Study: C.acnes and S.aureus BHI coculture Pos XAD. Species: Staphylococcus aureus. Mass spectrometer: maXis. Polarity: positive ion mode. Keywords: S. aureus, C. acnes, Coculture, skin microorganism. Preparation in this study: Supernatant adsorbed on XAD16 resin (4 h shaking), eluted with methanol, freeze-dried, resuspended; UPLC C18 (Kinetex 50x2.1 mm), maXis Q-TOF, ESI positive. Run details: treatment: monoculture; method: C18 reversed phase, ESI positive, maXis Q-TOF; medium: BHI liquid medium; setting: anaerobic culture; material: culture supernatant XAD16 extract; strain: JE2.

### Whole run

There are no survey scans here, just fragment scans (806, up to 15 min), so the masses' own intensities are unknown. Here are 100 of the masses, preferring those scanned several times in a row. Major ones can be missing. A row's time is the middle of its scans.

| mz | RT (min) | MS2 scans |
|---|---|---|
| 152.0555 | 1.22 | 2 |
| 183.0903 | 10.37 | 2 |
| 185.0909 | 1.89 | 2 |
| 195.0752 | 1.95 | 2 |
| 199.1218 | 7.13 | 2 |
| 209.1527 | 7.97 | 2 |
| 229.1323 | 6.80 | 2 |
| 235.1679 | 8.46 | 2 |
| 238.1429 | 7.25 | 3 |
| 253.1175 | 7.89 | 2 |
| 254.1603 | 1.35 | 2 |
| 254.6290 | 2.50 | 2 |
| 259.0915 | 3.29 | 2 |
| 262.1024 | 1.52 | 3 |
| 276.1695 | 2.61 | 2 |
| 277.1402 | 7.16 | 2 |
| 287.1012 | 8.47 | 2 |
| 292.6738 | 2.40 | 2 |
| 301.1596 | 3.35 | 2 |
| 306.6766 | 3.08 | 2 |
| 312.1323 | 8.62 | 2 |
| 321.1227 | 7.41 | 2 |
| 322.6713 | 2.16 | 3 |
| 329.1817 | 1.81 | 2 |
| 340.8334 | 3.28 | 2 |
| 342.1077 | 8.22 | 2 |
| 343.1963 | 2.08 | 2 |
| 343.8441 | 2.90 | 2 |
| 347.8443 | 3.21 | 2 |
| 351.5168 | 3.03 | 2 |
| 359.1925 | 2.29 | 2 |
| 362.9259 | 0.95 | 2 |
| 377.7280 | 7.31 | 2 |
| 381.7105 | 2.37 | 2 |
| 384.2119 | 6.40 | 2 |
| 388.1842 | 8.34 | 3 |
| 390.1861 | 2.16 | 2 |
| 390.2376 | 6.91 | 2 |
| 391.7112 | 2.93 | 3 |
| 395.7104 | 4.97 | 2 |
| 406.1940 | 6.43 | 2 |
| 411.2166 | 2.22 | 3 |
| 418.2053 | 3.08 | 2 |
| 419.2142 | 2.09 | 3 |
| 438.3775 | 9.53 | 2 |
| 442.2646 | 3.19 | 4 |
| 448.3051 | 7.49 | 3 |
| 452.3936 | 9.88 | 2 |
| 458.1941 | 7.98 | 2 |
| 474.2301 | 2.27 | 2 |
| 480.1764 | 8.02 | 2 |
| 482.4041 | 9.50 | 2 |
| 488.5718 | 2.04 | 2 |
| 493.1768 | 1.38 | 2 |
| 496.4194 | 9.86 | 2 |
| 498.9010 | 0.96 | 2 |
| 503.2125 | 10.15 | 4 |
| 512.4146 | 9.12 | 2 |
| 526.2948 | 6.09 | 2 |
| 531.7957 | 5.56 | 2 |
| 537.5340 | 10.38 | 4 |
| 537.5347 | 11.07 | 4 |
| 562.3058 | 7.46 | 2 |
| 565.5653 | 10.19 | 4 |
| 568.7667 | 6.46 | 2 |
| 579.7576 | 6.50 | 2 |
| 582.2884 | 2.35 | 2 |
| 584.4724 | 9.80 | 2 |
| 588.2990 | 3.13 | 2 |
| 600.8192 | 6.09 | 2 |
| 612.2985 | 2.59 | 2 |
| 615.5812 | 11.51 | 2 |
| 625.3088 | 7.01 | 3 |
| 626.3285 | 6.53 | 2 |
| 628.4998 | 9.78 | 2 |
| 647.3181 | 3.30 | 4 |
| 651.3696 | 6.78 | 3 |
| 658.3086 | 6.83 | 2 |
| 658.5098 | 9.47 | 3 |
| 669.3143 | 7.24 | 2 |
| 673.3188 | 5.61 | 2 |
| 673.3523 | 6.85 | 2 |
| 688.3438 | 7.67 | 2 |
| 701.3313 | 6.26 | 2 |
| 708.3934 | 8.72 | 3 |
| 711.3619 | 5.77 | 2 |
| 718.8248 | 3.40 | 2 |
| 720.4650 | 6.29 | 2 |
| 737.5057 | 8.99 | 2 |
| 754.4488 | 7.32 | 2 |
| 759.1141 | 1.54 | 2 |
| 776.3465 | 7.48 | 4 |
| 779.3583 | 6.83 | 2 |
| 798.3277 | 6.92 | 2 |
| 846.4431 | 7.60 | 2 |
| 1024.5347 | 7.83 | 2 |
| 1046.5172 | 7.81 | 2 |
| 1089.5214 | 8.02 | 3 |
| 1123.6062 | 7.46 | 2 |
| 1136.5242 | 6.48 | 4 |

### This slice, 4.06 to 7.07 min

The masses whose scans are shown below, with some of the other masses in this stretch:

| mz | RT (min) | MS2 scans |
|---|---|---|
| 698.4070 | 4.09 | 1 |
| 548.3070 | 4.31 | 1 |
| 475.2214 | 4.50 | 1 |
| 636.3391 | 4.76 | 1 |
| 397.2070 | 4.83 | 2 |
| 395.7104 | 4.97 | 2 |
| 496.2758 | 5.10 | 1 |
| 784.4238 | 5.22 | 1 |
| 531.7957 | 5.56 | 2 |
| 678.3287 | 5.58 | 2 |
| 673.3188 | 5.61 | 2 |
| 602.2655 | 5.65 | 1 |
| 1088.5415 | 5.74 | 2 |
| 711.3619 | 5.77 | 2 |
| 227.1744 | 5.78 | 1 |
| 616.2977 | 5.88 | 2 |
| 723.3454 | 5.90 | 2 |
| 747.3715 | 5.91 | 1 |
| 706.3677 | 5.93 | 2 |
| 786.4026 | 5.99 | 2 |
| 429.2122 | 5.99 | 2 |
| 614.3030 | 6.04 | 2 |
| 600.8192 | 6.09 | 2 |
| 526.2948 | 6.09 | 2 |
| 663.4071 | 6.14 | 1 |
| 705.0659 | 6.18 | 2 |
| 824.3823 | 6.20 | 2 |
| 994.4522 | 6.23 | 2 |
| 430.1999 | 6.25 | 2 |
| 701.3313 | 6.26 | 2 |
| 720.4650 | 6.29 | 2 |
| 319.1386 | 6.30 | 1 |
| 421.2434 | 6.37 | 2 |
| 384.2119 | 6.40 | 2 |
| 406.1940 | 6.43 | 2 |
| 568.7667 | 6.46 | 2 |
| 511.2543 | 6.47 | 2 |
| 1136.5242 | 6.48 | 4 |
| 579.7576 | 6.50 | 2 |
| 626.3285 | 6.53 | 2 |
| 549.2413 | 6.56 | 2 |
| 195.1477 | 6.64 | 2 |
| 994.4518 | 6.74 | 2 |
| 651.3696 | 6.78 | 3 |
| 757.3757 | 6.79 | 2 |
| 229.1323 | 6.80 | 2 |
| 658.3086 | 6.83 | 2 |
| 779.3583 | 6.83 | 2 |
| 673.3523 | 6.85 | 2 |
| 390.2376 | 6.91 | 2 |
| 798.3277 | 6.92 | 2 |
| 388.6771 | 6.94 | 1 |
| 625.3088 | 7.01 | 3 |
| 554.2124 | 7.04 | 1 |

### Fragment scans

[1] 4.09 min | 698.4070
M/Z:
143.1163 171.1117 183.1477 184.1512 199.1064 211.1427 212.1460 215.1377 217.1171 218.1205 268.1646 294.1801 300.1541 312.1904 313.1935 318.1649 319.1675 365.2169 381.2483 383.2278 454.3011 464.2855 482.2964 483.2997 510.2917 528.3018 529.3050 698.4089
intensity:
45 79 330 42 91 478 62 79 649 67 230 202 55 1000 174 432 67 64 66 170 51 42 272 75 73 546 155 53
Likely formula C32H55N7O10 ([M+H]+, ion C32H56N7O10+). Class: Polypeptides.
Annotated peaks: 143.1163 C7H15N2O+ | 171.1117 C8H15N2O2+ | 183.1477 C10H19N2O+ | 199.1064 C9H15N2O3+ | 211.1427 C11H19N2O2+ | 215.1377 C10H19N2O3+ | 464.2855 C23H38N5O5+ | 510.2917 C29H40N3O5+ | 528.3018 C29H42N3O6+ | 698.4089 precursor

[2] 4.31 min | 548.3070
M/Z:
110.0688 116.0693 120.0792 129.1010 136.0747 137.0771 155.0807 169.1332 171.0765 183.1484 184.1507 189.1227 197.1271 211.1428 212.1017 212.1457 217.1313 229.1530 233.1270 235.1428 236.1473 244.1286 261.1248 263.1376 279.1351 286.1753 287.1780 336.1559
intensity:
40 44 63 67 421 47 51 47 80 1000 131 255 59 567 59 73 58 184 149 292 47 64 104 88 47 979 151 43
Likely formula C27H41N5O7 ([M+H]+, ion C27H42N5O7+).
Annotated peaks: 116.0693 C5H10NO2+ | 120.0792 C8H10N+ | 129.1010 C6H13N2O+ | 136.0747 C8H10NO+ | 155.0807 C7H11N2O2+ | 183.1484 C10H19N2O+ | 189.1227 C8H17N2O3+ | 197.1271 C10H17N2O2+ | 211.1428 C11H19N2O2+ | 212.1017 C9H14N3O3+ | 217.1313 C13H17N2O+ | 229.1530 C11H21N2O3+ | 233.1270 C13H17N2O2+ | 235.1428 C13H19N2O2+ | 261.1248 C19H17O+ | 263.1376 C14H19N2O3+ | 279.1351 C19H19O2+
Ranked candidates for C27H41N5O7 [M+H]+: CC(C)CC(NC(=O)C1CCCN1C(=O)C(NC(=O)C(N)Cc1ccc(O)cc1)C(C)C)C(=O)NCC(=O)O (in silico), p=8% | CCC(C)C(NC(=O)C1CCCN1C(=O)C(NC(=O)C(N)Cc1ccc(O)cc1)C(C)C)C(=O)NCC(=O)O (in silico), p=4% | not listed, p=88%

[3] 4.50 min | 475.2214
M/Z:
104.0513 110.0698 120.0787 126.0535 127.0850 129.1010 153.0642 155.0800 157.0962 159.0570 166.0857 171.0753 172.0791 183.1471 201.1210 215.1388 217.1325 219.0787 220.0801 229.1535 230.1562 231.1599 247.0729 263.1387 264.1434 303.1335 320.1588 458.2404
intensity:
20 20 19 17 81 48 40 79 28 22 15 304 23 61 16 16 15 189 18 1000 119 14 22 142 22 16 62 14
Likely formula C20H34N4O7S ([M+H]+, ion C20H35N4O7S+).
Annotated peaks: 127.0850 C6H11N2O+ | 129.1010 C6H13N2O+ | 155.0800 C7H11N2O2+ | 171.0753 C7H11N2O3+ | 183.1471 C10H19N2O+ | 229.1535 C11H21N2O3+ | 263.1387 C11H23N2O3S+
Ranked candidates for C20H34N4O7S [M+H]+: CCC(C)C(NC(=O)C1CCCN1C(=O)C(CCSC)NC(=O)C(N)CC(=O)O)C(=O)O (in silico), p=12% | CSCCC(NC(=O)C(N)CC(=O)O)C(=O)N1CCCC1C(=O)NC(CC(C)C)C(=O)O (in silico), p=4% | not listed, p=84%

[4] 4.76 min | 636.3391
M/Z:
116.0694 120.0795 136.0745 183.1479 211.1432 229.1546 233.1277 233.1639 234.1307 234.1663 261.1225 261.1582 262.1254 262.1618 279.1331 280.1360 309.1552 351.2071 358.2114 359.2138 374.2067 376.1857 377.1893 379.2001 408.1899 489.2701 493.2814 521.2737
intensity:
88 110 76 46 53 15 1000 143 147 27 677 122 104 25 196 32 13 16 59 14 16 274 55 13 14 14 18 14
Likely formula C34H45N5O7 ([M+H]+, ion C34H46N5O7+).
Annotated peaks: 116.0694 C5H10NO2+ | 120.0795 C8H10N+ | 136.0745 C8H10NO+ | 183.1479 C10H19N2O+ | 211.1432 C11H19N2O2+ | 233.1277 C13H17N2O2+ | 233.1639 C14H21N2O+ | 261.1225 C14H17N2O3+ | 261.1582 C15H21N2O2+ | 279.1331 C14H19N2O4+
Ranked candidates for C34H45N5O7 [M+H]+: CCC(C)C(NC(=O)C(N)Cc1ccccc1)C(=O)N1CCCC1C(=O)NC(Cc1ccc(O)cc1)C(=O)N1CCCC1C(=O)O (in silico), p=7% | CC(C)CC(NC(=O)C(N)Cc1ccccc1)C(=O)N1CCCC1C(=O)NC(Cc1ccc(O)cc1)C(=O)N1CCCC1C(=O)O (in silico), p=5% | not listed, p=88%

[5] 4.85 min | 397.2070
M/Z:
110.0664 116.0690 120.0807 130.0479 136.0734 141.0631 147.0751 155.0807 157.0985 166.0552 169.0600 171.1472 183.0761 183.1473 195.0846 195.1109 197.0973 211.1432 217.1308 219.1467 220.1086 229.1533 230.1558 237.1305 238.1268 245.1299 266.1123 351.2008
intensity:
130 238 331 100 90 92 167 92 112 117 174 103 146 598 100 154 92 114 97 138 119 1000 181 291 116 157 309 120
Ion formula C18H29N4O6+; adduct and structure open.
Annotated peaks: 116.0690 C5H10NO2+ | 120.0807 C8H10N+ | 130.0479 C5H8NO3+ | 147.0751 C5H11N2O3+ | 155.0807 C7H11N2O2+ | 169.0600 C7H9N2O3+ | 171.1472 C9H19N2O+ | 183.1473 C10H19N2O+ | 195.0846 C7H15O6+ | 195.1109 C10H15N2O2+ | 211.1432 C11H19N2O2+ | 217.1308 C13H17N2O+ | 219.1467 C13H19N2O+ | 220.1086 C13H16O3+• | 229.1533 C11H21N2O3+ | 237.1305 C10H21O6+ | 238.1268 C9H20NO6+ | 351.2008 C17H27N4O4+ (loss of CH2O2)

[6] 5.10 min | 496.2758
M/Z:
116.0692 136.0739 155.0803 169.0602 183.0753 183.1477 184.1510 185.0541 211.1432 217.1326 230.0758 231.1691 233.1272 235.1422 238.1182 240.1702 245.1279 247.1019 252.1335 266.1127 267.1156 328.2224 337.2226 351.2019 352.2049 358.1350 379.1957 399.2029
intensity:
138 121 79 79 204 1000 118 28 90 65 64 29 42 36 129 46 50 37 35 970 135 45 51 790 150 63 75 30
Likely formula C23H37N5O7 ([M+H]+, ion C23H38N5O7+).
Annotated peaks: 116.0692 C5H10NO2+ | 136.0739 C8H10NO+ | 155.0803 C7H11N2O2+ | 169.0602 C7H9N2O3+ | 183.0753 C8H11N2O3+ | 183.1477 C10H19N2O+ | 211.1432 C11H19N2O2+ | 217.1326 C13H17N2O+ | 230.0758 C8H12N3O5+ | 233.1272 C13H17N2O2+
Ranked candidates for C23H37N5O7 [M+H]+: CCC(C)C(NC(=O)C1CCCN1C(=O)CNC(=O)C1CCC(=O)N1)C(=O)NC(C(=O)O)C(C)C (in silico), p=8% | CC(C)CC(NC(=O)C1CCCN1C(=O)CNC(=O)C1CCC(=O)N1)C(=O)NC(C(=O)O)C(C)C (in silico), p=5% | not listed, p=87%

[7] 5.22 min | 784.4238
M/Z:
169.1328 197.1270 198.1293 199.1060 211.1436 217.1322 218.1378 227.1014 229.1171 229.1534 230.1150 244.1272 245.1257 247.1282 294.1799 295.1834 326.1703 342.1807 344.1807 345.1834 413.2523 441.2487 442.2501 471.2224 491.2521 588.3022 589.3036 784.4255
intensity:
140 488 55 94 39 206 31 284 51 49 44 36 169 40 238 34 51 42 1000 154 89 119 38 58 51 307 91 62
Likely formula C39H57N7O10 ([M+H]+, ion C39H58N7O10+).
Annotated peaks: 169.1328 C9H17N2O+ | 197.1270 C10H17N2O2+ | 199.1060 C9H15N2O3+ | 217.1322 C13H17N2O+ | 229.1534 C11H21N2O3+ | 230.1150 C14H16NO2+ | 245.1257 C14H17N2O2+ | 491.2521 C29H35N2O5+ | 588.3022 C34H42N3O6+ | 784.4255 precursor
Ranked candidates for C39H57N7O10 [M+H]+: CC(C)C(NC(=O)C(CCC(=O)O)NC(=O)C1CCCN1C(=O)C(Cc1ccccc1)NC(=O)C1CCCN1C(=O)C(NC(=O)C1CCCN1)C(C)C)C(=O)O (in silico), p=7% | CC(C)C(N)C(=O)N1CCCC1C(=O)N1CCCC1C(=O)NC(Cc1ccccc1)C(=O)N1CCCC1C(=O)NC(CCC(=O)O)C(=O)NC(C(=O)O)C(C)C (in silico), p=4% | not listed, p=89%

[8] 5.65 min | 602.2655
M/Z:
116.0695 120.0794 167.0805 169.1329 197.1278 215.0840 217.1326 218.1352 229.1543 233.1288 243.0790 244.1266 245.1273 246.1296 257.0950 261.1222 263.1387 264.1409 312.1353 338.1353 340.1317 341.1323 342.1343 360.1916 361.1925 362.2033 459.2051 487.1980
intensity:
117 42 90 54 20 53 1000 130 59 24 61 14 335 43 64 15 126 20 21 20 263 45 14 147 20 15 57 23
Likely formula C29H39N5O7S ([M+H]+, ion C29H40N5O7S+).
Annotated peaks: 116.0695 C5H10NO2+ | 120.0794 C8H10N+ | 167.0805 C8H11N2O2+ | 169.1329 C9H17N2O+ | 217.1326 C13H17N2O+ | 245.1273 C14H17N2O2+ | 257.0950 C19H13O+ | 459.2051 C28H31N2O2S+
Ranked candidates for C29H39N5O7S [M+H]+: CSCCC(NC(=O)C1CCC(=O)N1)C(=O)N1CCCC1C(=O)NC(Cc1ccccc1)C(=O)N1CCCC1C(=O)O (in silico), p=22% | not listed, p=78%

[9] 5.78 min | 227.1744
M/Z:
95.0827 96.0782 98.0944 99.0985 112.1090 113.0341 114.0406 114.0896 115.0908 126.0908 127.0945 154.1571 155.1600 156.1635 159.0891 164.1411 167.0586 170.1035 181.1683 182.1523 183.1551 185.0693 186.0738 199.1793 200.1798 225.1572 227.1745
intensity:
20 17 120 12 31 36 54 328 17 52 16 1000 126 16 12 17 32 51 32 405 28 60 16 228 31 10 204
Likely formula C12H22N2O2 ([M+H]+, ion C12H23N2O2+).
Annotated peaks: 114.0896 C6H12NO+ | 126.0908 C7H12NO+ | 154.1571 C10H20N+ (loss of C2H3NO2) | 182.1523 C11H20NO+ (loss of CH3NO) | 199.1793 C11H23N2O+ (loss of CO) | 227.1745 precursor
Ranked candidates for C12H22N2O2 [M+H]+: Cyclo(L-leucyl-leucyl), CC(C)CC1NC(=O)C(CC(C)C)NC1=O, p=49% | Cyclo-(Leu-Ile), CCC(C)C1N=C(O)C(CC(C)C)N=C1O, p=6% | cyclo(L-isoleucyl-isoleucyl), CCC(C)C1NC(=O)C(C(C)CC)NC1=O, p=5% | not listed, p=40%

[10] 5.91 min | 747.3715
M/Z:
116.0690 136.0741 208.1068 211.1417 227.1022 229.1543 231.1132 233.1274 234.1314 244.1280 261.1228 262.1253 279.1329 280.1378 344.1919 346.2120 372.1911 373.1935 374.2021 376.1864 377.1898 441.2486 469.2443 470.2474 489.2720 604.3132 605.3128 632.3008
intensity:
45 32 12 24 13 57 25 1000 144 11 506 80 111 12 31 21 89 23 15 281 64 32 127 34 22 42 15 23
Likely formula C39H50N6O9 ([M+H]+, ion C39H51N6O9+).
Annotated peaks: 116.0690 C5H10NO2+ | 233.1274 C13H17N2O2+ | 261.1228 C17H15N3+• | 376.1864 C24H26NO3+ | 469.2443 C30H33N2O3+ | 604.3132 C38H42N3O4+

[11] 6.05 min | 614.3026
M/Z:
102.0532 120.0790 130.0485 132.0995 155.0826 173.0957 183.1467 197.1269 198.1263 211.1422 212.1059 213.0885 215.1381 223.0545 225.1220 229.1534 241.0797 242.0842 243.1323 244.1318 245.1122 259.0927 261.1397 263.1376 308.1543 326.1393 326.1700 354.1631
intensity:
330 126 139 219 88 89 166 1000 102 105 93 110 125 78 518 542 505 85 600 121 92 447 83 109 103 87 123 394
Ion formula C27H44N5O11+; adduct and structure open.
Annotated peaks: 102.0532 C4H8NO2+ | 120.0790 C8H10N+ | 130.0485 C5H8NO3+ | 183.1467 C10H19N2O+ | 197.1269 C10H17N2O2+ | 198.1263 C14H16N+ | 211.1422 C11H19N2O2+ | 212.1059 C14H14NO+ | 213.0885 C14H13O2+ | 215.1381 C10H19N2O3+ | 223.0545 C6H11N2O7+ | 225.1220 C11H17N2O3+ | 229.1534 C11H21N2O3+ | 241.0797 C10H13N2O5+ | 243.1323 C11H19N2O4+ | 244.1318 C15H18NO2+ | 245.1122 C10H17N2O5+ | 263.1376 C14H19N2O3+ | 308.1543 C10H22N5O6+ | 354.1631 C16H24N3O6+

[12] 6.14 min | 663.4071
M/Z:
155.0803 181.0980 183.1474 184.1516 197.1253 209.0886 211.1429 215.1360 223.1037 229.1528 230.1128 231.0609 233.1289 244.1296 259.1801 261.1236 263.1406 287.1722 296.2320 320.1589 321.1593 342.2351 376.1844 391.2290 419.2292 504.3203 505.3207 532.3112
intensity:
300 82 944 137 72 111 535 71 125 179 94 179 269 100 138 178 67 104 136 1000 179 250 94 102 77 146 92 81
Likely formula C33H54N6O8 ([M+H]+, ion C33H55N6O8+).
Annotated peaks: 155.0803 C7H11N2O2+ | 183.1474 C10H19N2O+ | 211.1429 C11H19N2O2+ | 229.1528 C11H21N2O3+ | 231.0609 C9H7N6O2+ | 233.1289 C18H17+ | 263.1406 C19H19O+ | 287.1722 C17H23N2O2+ | 342.2351 C17H32N3O4+ | 376.1844 C19H26N3O5+

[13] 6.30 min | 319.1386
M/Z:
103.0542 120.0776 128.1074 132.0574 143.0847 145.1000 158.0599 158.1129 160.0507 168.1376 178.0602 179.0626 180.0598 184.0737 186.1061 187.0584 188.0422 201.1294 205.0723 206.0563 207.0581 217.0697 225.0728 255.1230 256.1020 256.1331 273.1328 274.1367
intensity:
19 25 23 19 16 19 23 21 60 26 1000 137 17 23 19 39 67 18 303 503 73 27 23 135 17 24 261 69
Likely formula C15H18N4O4 ([M+H]+, ion C15H19N4O4+).
Annotated peaks: 178.0602 C8H8N3O2+ | 205.0723 C11H11NO3+• | 255.1230 C14H15N4O+ (loss of CH2O2 + H2O) | 273.1328 C14H17N4O2+ (loss of CH2O2)

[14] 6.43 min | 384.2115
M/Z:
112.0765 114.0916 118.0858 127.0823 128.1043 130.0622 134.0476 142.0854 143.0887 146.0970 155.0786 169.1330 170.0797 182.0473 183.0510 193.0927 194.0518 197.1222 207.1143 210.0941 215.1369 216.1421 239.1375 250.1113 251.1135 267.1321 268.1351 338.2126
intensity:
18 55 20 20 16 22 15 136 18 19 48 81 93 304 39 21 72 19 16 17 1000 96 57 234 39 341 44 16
Likely formula C18H29N3O6 ([M+H]+, ion C18H30N3O6+).
Annotated peaks: 142.0854 C7H12NO2+ | 169.1330 C9H17N2O+ | 170.0797 C8H12NO3+ | 215.1369 C10H19N2O3+ | 239.1375 C12H19N2O3+ | 267.1321 C13H19N2O4+

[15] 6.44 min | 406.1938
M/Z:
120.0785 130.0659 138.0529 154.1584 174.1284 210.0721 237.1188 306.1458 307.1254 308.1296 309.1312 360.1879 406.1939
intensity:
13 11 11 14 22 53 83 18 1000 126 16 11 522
Elutes with scan 14, and together they fit one molecule, C18H29N3O6, as [M+H]+ there and [M+Na]+ here. So this ion is probably C18H29N3NaO6+.
Annotated peaks: 210.0721 C8H13NNaO4+ | 237.1188 C10H18N2NaO3+ | 406.1939 precursor

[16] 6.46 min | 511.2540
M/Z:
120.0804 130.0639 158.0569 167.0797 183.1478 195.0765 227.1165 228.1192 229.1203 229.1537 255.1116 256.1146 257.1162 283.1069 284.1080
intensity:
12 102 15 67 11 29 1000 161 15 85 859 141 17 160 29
Likely formula C27H34N4O6 ([M+H]+, ion C27H35N4O6+).
Annotated peaks: 130.0639 C9H8N+ | 167.0797 C8H11N2O2+ | 227.1165 C14H15N2O+ | 229.1537 C11H21N2O3+ | 255.1116 C15H15N2O2+ | 283.1069 C16H15N2O3+

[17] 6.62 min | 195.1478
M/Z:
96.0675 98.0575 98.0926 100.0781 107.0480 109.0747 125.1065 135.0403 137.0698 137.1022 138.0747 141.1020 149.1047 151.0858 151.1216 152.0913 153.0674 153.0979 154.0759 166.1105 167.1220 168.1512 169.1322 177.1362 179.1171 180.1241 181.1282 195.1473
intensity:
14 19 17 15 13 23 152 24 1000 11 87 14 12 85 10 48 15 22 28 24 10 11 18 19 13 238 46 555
Ion formula C11H19N2O+; adduct and structure open.
Annotated peaks: 125.1065 C7H13N2+ (loss of C4H6O) | 137.0698 C7H9N2O+ (loss of C4H10) | 151.0858 C8H11N2O+ (loss of C3H8) | 180.1241 C10H16N2O+• | 195.1473 precursor

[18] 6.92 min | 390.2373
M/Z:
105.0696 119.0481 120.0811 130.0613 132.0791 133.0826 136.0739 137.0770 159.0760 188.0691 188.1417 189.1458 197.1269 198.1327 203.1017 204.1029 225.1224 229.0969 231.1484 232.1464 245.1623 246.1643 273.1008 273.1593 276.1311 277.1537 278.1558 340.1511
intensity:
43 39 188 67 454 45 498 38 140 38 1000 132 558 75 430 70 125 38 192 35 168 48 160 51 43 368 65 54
Tentative composition C21H32N3O4+. A better scan would help confirm this.
Annotated peaks: 105.0696 C8H9+ | 132.0791 C9H10N+ | 136.0739 C8H10NO+ | 159.0760 C6H11N2O3+ | 188.1417 C13H18N+ | 197.1269 C10H17N2O2+ | 203.1017 C8H15N2O4+ | 225.1224 C11H17N2O3+ | 231.1484 C14H19N2O+ | 245.1623 C15H21N2O+ | 276.1311 C14H18N3O3+ | 277.1537 C15H21N2O3+

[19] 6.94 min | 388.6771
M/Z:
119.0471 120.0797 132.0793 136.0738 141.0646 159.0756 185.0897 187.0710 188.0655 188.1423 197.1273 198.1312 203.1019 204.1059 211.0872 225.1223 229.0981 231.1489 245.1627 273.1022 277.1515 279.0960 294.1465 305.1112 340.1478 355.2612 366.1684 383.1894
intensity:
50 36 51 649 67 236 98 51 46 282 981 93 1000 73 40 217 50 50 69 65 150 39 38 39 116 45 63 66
By mass alone: 141.0646 C6H9N2O2+, 132.0793 C9H10N+. Formula: undetermined. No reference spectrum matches.

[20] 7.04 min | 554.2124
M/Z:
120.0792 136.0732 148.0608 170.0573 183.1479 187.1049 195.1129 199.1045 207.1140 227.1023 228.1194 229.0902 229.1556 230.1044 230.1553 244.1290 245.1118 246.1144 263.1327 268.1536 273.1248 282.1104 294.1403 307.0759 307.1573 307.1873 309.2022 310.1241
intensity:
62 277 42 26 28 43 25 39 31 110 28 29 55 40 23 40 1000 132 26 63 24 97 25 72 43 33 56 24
Tentative composition C28H32N3O9+. A better scan would help confirm this.
Annotated peaks: 120.0792 C8H10N+ | 187.1049 C8H15N2O3+ | 227.1023 C13H13N3O+• | 229.1556 C16H21O+ | 245.1118 C10H17N2O5+ | 268.1536 C14H22NO4+ | 282.1104 C17H16NO3+ | 307.0759 C10H15N2O9+

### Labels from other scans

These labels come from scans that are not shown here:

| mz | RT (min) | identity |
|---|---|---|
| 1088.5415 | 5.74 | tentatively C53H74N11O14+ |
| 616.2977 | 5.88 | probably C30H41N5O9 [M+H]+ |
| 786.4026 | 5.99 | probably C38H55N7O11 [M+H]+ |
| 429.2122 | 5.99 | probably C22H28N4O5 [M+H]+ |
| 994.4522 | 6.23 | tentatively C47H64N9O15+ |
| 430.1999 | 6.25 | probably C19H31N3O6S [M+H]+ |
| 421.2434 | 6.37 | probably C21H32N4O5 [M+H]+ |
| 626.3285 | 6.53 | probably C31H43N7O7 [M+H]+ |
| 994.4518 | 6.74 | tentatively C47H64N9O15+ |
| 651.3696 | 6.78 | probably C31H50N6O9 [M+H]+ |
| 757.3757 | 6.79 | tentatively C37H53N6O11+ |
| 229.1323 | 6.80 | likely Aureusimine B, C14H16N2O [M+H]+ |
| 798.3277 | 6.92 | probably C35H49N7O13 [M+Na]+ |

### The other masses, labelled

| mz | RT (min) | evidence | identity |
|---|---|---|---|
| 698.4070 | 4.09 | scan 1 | probably C32H55N7O10 [M+H]+ |
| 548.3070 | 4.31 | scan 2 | probably C27H41N5O7 [M+H]+ |
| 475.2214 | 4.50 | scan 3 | probably C20H34N4O7S [M+H]+ |
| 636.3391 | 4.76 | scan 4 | probably C34H45N5O7 [M+H]+ |
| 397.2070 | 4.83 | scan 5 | C18H29N4O6+ |
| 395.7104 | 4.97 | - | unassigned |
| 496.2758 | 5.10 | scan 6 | probably C23H37N5O7 [M+H]+ |
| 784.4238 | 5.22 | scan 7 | probably C39H57N7O10 [M+H]+ |
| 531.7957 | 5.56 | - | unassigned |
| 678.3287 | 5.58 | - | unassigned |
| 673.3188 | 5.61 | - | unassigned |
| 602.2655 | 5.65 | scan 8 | probably C29H39N5O7S [M+H]+ |
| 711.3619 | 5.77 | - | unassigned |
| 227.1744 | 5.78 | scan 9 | probably C12H22N2O2 [M+H]+ |
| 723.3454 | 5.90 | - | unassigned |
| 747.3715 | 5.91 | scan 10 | probably C39H50N6O9 [M+H]+ |
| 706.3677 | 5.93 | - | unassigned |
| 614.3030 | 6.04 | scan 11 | C27H44N5O11+ |
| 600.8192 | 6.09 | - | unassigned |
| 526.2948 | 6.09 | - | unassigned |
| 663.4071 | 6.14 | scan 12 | probably C33H54N6O8 [M+H]+ |
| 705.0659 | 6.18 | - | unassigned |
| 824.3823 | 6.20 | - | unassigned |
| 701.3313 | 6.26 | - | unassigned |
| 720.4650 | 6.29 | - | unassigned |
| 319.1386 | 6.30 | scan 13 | probably C15H18N4O4 [M+H]+ |
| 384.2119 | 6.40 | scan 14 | probably C18H29N3O6 [M+H]+ |
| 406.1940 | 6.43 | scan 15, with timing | probably [M+Na]+ of the molecule that gives 384.2119 (C18H29N3O6) |
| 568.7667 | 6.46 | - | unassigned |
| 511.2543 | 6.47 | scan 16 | probably C27H34N4O6 [M+H]+ |
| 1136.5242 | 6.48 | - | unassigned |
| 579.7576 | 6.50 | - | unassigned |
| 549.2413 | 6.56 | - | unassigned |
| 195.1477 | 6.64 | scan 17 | C11H19N2O+ |
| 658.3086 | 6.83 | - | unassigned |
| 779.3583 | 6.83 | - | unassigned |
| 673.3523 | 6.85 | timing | probably [M+Na]+ of the molecule that gives 651.3696 (C31H50N6O9) |
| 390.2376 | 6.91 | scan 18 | tentatively C21H32N3O4+ |
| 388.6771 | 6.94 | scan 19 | unassigned |
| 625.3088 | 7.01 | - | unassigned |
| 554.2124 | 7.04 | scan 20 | tentatively C28H32N3O9+ |

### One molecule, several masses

- At 6.40 min, 2 masses probably come from one molecule, C18H29N3O6: 384.2119 [M+H]+ and 406.1940 [M+Na]+.
- At 6.78 min, 2 masses probably come from one molecule, C31H50N6O9: 651.3696 [M+H]+ and 673.3523 [M+Na]+.